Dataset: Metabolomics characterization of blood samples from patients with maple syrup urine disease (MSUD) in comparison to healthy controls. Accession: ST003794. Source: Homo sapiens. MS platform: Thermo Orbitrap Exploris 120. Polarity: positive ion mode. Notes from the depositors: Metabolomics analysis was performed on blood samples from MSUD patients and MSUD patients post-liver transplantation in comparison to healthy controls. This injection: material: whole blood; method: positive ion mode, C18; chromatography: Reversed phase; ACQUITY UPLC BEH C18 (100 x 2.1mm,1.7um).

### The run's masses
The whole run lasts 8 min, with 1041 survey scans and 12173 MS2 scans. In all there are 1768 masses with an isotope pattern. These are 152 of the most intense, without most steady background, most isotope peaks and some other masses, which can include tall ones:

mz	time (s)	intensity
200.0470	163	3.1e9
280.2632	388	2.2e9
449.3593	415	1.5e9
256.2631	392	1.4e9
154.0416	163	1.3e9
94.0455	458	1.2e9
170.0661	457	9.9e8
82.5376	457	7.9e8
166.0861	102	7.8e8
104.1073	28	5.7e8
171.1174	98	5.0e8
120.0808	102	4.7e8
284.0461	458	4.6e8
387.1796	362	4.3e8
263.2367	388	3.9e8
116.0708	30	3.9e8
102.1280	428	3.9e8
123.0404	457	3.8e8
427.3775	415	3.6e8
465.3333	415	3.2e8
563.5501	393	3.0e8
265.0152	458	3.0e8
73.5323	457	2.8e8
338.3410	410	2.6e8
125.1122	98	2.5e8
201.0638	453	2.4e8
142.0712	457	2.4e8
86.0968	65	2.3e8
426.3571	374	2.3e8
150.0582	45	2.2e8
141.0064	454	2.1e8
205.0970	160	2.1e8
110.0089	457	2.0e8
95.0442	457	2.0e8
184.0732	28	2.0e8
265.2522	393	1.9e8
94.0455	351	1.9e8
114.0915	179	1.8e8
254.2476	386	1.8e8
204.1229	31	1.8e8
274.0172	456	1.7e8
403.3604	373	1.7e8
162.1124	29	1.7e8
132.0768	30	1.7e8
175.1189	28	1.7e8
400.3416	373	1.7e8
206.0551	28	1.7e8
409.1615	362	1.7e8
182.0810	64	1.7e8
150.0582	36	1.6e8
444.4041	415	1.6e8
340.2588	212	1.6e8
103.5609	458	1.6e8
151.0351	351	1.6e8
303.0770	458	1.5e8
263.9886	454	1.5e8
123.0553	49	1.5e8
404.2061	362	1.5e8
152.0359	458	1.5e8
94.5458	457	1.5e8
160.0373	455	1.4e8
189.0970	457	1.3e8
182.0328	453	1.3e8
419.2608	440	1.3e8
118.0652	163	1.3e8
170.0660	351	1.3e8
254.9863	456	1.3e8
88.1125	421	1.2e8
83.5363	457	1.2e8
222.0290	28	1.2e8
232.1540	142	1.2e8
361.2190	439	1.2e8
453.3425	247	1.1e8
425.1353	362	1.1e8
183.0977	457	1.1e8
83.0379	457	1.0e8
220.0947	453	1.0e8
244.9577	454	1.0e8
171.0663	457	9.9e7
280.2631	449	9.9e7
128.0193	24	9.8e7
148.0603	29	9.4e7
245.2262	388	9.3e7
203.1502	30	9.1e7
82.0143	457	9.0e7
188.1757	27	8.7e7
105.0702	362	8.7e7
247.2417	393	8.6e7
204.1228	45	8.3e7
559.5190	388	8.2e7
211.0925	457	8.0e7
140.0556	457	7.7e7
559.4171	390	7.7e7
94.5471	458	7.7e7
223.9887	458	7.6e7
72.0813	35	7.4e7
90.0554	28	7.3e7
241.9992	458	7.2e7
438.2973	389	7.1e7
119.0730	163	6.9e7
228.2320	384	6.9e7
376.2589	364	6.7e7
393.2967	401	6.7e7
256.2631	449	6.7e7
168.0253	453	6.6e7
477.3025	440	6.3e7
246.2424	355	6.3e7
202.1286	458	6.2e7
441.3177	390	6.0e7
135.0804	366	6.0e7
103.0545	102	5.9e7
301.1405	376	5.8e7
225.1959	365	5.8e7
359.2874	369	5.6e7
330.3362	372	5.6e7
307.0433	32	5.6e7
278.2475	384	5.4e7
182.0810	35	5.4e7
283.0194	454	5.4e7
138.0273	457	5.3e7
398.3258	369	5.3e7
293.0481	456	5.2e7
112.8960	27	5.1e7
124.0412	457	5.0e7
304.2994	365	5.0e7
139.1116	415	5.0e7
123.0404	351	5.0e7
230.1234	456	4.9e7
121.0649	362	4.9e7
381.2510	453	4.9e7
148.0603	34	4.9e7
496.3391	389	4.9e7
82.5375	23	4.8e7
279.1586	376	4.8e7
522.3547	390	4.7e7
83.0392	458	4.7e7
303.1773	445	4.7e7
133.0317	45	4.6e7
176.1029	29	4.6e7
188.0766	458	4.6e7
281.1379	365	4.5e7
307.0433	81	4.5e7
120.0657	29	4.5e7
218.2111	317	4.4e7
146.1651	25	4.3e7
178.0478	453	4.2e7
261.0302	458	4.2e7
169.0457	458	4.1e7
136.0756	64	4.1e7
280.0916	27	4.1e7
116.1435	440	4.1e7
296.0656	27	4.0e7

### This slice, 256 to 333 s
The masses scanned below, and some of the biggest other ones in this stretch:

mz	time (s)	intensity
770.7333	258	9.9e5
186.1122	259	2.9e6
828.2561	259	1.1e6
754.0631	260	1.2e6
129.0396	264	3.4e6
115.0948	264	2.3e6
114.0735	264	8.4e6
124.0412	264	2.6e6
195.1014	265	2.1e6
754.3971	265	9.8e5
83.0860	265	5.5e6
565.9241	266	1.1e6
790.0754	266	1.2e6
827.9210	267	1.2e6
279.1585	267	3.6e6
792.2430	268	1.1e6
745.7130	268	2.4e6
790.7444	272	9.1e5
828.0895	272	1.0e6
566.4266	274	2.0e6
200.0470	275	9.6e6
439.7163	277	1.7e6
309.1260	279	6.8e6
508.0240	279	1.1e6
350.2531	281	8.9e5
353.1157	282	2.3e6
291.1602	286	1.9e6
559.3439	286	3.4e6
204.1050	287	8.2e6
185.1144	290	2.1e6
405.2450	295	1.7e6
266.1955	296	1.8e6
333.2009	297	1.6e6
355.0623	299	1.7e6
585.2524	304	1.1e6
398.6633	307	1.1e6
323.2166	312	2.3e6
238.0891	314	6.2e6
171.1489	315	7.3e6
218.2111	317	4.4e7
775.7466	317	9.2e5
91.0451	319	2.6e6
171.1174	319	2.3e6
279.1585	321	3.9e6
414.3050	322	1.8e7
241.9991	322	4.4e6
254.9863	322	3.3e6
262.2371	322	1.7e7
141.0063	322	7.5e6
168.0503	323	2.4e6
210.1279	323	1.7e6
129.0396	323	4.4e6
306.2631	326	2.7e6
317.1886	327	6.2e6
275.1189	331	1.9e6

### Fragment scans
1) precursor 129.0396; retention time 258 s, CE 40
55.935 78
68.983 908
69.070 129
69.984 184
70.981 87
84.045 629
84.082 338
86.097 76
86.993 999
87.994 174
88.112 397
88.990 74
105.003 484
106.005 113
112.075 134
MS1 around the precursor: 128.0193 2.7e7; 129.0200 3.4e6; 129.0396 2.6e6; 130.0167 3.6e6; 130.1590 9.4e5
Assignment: Reads as magnesium adduct ion (MgC4H9O3+). The spectrum may be mixed.

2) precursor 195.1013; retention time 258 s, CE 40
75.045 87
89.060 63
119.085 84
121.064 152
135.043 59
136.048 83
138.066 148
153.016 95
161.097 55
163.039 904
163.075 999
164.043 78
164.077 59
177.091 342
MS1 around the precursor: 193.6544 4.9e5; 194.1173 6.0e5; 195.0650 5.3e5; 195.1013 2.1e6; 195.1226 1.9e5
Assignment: C11H15O3+; most likely C11H14O3 as [M+H]+. No structure assigned.
Candidates for C11H14O3 [M+H]+, with the chance of each:
11% 3,3-dimethoxy-1-phenylpropan-1-one, COC(CC(=O)c1ccccc1)OC
5% 1-[3-(dimethoxymethyl)phenyl]ethanone, COC(OC)c1cccc(C(C)=O)c1
3% 1-[4-(dimethoxymethyl)phenyl]ethanone, COC(OC)c1ccc(C(C)=O)cc1
81% other
Assigned peaks:
177.091 C11H13O2+ loss of H2O
163.075 C10H11O2+ loss of CH4O
119.085 C9H11+ loss of C2H4O3
75.045 C3H7O2+

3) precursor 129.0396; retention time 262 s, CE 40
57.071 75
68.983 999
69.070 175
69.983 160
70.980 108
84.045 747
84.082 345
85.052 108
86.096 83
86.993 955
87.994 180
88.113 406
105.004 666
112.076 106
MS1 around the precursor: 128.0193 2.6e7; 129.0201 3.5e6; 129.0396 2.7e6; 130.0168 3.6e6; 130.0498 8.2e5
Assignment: Reads as magnesium adduct ion (MgC4H9O3+). The spectrum may be mixed.

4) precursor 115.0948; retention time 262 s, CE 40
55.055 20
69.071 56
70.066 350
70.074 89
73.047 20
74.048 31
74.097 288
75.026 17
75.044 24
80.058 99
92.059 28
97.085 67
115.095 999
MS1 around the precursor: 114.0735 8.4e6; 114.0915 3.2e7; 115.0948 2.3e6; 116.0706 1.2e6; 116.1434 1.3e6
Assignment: Mass differences fit H2O to 97.085, H2O + NH3 to 80.058, CH3NO to 70.074.

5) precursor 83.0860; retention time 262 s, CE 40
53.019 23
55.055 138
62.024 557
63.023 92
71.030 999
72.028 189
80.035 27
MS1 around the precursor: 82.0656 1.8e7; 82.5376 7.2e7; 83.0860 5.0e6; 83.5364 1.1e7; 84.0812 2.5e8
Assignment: Small ions: 55.055 C4H7+. The spectrum may be mixed.

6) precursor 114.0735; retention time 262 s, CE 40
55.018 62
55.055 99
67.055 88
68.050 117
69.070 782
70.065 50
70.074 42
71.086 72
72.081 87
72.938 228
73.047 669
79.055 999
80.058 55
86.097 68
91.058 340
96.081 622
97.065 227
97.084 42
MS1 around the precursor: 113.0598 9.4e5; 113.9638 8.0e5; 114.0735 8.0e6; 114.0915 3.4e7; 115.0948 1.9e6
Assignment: Unassigned. The spectrum may be mixed.

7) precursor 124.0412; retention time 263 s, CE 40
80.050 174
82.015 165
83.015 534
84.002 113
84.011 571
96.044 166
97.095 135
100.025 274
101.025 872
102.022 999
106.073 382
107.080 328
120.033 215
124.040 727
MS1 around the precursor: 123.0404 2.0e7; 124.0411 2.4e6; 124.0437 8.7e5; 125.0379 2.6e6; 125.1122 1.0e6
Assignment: Small ions: 80.050 C5H6N+.

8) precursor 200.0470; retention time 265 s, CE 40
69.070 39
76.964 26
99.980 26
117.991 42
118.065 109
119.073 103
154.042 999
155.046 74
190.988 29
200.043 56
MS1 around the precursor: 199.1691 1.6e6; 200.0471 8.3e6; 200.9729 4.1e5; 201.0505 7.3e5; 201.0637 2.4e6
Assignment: Level 2: Fenclonine | C9H10ClNO2 | [M+H]+ | NC(Cc1ccc(Cl)cc1)C(=O)O. Class: Carboxylic acids and derivatives.
Assigned peaks:
154.042 C8H9ClN+ loss of CH2O2
119.073 C8H9N+•
118.065 C8H8N+ loss of CH3ClO2

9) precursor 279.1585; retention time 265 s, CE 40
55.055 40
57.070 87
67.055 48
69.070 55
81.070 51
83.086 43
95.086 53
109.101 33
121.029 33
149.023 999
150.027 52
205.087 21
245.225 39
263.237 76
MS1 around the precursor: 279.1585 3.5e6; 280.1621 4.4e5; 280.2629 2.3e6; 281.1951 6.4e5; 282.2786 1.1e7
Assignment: C16H22O4, [M+H]+: Dibutyl phthalate or an isomer (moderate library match). CCCCOC(=O)c1ccccc1C(=O)OCCCC. Belongs to Benzenoids / Benzene and substituted derivatives.
Assigned peaks:
149.023 C8H5O3+
121.029 C7H5O2+
109.101 C8H13+
95.086 C7H11+
81.070 C6H9+
69.070 C5H9+
67.055 C5H7+
57.070 C4H9+
55.055 C4H7+

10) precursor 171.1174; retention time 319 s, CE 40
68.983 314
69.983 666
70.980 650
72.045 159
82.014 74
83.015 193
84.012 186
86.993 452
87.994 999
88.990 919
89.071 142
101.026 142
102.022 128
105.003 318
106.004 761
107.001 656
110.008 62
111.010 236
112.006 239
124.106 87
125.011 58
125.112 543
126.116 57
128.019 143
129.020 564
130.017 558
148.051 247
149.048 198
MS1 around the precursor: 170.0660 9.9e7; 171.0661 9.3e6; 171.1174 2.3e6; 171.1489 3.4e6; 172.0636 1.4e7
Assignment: Mass differences fit CH2O2 to 125.112. The spectrum may be mixed.

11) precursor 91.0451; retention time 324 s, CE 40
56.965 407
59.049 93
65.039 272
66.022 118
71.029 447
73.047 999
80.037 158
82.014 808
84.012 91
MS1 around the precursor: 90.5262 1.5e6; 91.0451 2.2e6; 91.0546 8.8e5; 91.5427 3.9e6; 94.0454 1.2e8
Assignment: Not annotated. The spectrum may be mixed.

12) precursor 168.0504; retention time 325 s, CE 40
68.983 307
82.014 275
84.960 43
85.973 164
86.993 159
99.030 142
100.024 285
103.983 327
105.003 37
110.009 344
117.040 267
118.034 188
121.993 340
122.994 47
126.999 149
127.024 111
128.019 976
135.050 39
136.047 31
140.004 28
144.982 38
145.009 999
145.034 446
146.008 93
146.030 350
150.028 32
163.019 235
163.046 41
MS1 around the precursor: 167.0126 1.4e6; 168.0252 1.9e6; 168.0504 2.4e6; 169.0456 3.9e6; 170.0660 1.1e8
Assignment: Reads as magnesium adduct ion (MgC6H10NO3+).

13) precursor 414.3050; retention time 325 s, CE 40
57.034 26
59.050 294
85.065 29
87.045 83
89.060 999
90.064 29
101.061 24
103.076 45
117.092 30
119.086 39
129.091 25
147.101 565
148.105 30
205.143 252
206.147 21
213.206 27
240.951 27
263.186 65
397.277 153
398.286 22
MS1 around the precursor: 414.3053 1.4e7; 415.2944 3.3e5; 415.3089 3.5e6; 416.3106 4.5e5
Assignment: C19H44NO8+; most likely C19H40O8 as [M+NH4]+. No structure assigned.
Assigned peaks:
205.143 C10H21O4+
147.101 C7H15O3+
103.076 C5H11O2+
89.060 C4H9O2+
87.045 C4H7O2+
59.050 C3H7O+

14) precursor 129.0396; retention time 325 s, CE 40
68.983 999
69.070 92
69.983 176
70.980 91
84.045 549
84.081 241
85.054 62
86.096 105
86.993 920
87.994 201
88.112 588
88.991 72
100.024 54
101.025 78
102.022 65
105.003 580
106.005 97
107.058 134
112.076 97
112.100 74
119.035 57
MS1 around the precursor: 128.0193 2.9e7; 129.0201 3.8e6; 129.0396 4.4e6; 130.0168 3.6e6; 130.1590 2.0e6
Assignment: Reads as magnesium adduct ion (MgC4H9O3+). The spectrum may be mixed.

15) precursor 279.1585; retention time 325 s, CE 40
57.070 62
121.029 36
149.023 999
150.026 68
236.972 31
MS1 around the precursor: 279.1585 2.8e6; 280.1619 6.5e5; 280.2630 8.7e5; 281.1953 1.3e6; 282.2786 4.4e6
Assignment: [M+H]+ of C16H22O4; a weak lead is Dibutyl phthalate, CCCCOC(=O)c1ccccc1C(=O)OCCCC or something close to it. Class: Benzene and substituted derivatives.
Assigned peaks:
149.023 C8H5O3+
57.070 C4H9+

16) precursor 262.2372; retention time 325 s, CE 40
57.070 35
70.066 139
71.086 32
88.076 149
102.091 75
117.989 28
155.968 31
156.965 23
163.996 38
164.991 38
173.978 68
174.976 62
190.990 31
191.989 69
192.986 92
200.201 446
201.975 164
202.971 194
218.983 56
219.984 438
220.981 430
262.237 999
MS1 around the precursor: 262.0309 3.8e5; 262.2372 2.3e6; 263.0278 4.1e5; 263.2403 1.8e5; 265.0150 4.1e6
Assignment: The ion is C14H32NO3+. A better scan would help confirm this.

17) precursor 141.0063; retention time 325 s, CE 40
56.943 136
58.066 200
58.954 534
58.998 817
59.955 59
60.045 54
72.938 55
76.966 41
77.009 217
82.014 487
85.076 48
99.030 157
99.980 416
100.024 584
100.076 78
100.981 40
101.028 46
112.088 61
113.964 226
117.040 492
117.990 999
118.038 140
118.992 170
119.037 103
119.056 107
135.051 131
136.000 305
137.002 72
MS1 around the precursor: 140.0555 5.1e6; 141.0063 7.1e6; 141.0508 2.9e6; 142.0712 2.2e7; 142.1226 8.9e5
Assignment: Reads as magnesium adduct ion (MgC4H6N2Cl+).

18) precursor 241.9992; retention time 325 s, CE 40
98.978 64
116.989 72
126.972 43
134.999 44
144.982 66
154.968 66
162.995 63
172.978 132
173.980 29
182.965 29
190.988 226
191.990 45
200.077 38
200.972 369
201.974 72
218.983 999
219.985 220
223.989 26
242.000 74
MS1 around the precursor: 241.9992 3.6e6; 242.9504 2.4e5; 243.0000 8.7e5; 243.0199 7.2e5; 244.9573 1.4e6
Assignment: Likely inorganic or metal-containing ion.

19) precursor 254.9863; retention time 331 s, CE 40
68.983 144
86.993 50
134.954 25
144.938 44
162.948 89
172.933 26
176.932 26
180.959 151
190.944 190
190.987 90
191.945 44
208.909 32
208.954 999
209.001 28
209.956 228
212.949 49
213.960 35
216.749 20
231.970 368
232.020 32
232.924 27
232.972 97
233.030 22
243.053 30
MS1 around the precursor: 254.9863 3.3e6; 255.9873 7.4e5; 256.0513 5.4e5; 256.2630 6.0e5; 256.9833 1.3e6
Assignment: Likely inorganic or metal-containing ion.

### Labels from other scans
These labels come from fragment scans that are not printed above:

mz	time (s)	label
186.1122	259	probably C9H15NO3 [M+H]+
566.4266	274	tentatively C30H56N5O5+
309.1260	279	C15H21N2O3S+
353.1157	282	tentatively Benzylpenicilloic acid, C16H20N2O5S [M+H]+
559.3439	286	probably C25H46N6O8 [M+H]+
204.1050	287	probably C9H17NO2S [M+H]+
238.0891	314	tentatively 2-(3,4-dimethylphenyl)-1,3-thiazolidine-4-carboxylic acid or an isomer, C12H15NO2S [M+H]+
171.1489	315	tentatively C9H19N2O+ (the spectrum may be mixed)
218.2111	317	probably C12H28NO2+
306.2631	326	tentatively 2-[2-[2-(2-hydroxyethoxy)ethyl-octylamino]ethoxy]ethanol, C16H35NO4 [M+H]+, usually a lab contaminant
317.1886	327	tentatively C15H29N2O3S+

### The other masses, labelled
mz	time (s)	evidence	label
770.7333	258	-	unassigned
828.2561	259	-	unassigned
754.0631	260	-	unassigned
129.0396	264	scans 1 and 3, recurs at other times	probably a magnesium adduct ion (perhaps background, or a peak's tail)
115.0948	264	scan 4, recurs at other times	unassigned (perhaps background, or a peak's tail)
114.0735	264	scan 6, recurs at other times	unassigned (perhaps background, or a peak's tail)
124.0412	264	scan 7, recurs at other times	unassigned (perhaps background, or a peak's tail)
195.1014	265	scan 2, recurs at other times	probably C11H14O3 [M+H]+ (perhaps background, or a peak's tail)
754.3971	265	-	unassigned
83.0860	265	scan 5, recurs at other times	unassigned (perhaps background, or a peak's tail)
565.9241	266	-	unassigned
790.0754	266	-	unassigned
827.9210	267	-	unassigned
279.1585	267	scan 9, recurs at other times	tentatively Dibutyl phthalate or an isomer, C16H22O4 [M+H]+, usually a lab contaminant (perhaps background, or a peak's tail)
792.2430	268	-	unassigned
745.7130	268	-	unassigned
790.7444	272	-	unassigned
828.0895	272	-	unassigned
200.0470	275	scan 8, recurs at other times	putatively Fenclonine, C9H10ClNO2 [M+H]+, often an added standard (perhaps background, or a peak's tail)
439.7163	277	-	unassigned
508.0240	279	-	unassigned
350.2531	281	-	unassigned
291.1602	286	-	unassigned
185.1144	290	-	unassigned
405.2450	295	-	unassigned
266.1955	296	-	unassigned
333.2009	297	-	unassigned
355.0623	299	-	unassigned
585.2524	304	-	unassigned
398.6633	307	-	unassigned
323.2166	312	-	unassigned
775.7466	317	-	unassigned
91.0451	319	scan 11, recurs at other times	unassigned (perhaps background, or a peak's tail)
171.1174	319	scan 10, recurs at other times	unassigned (perhaps background, or a peak's tail)
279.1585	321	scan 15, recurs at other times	tentatively Dibutyl phthalate or an isomer, C16H22O4 [M+H]+, usually a lab contaminant (perhaps background, or a peak's tail)
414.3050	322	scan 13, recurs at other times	probably C19H40O8 [M+NH4]+ (perhaps background, or a peak's tail)
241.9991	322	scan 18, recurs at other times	probably an inorganic or metal-containing ion (perhaps background, or a peak's tail)
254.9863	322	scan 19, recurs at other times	probably an inorganic or metal-containing ion (perhaps background, or a peak's tail)
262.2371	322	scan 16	probably C14H32NO3+
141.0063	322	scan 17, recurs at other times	probably a magnesium adduct ion (perhaps background, or a peak's tail)
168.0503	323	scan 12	probably a magnesium adduct ion
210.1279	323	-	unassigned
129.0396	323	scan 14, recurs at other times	probably a magnesium adduct ion (perhaps background, or a peak's tail)
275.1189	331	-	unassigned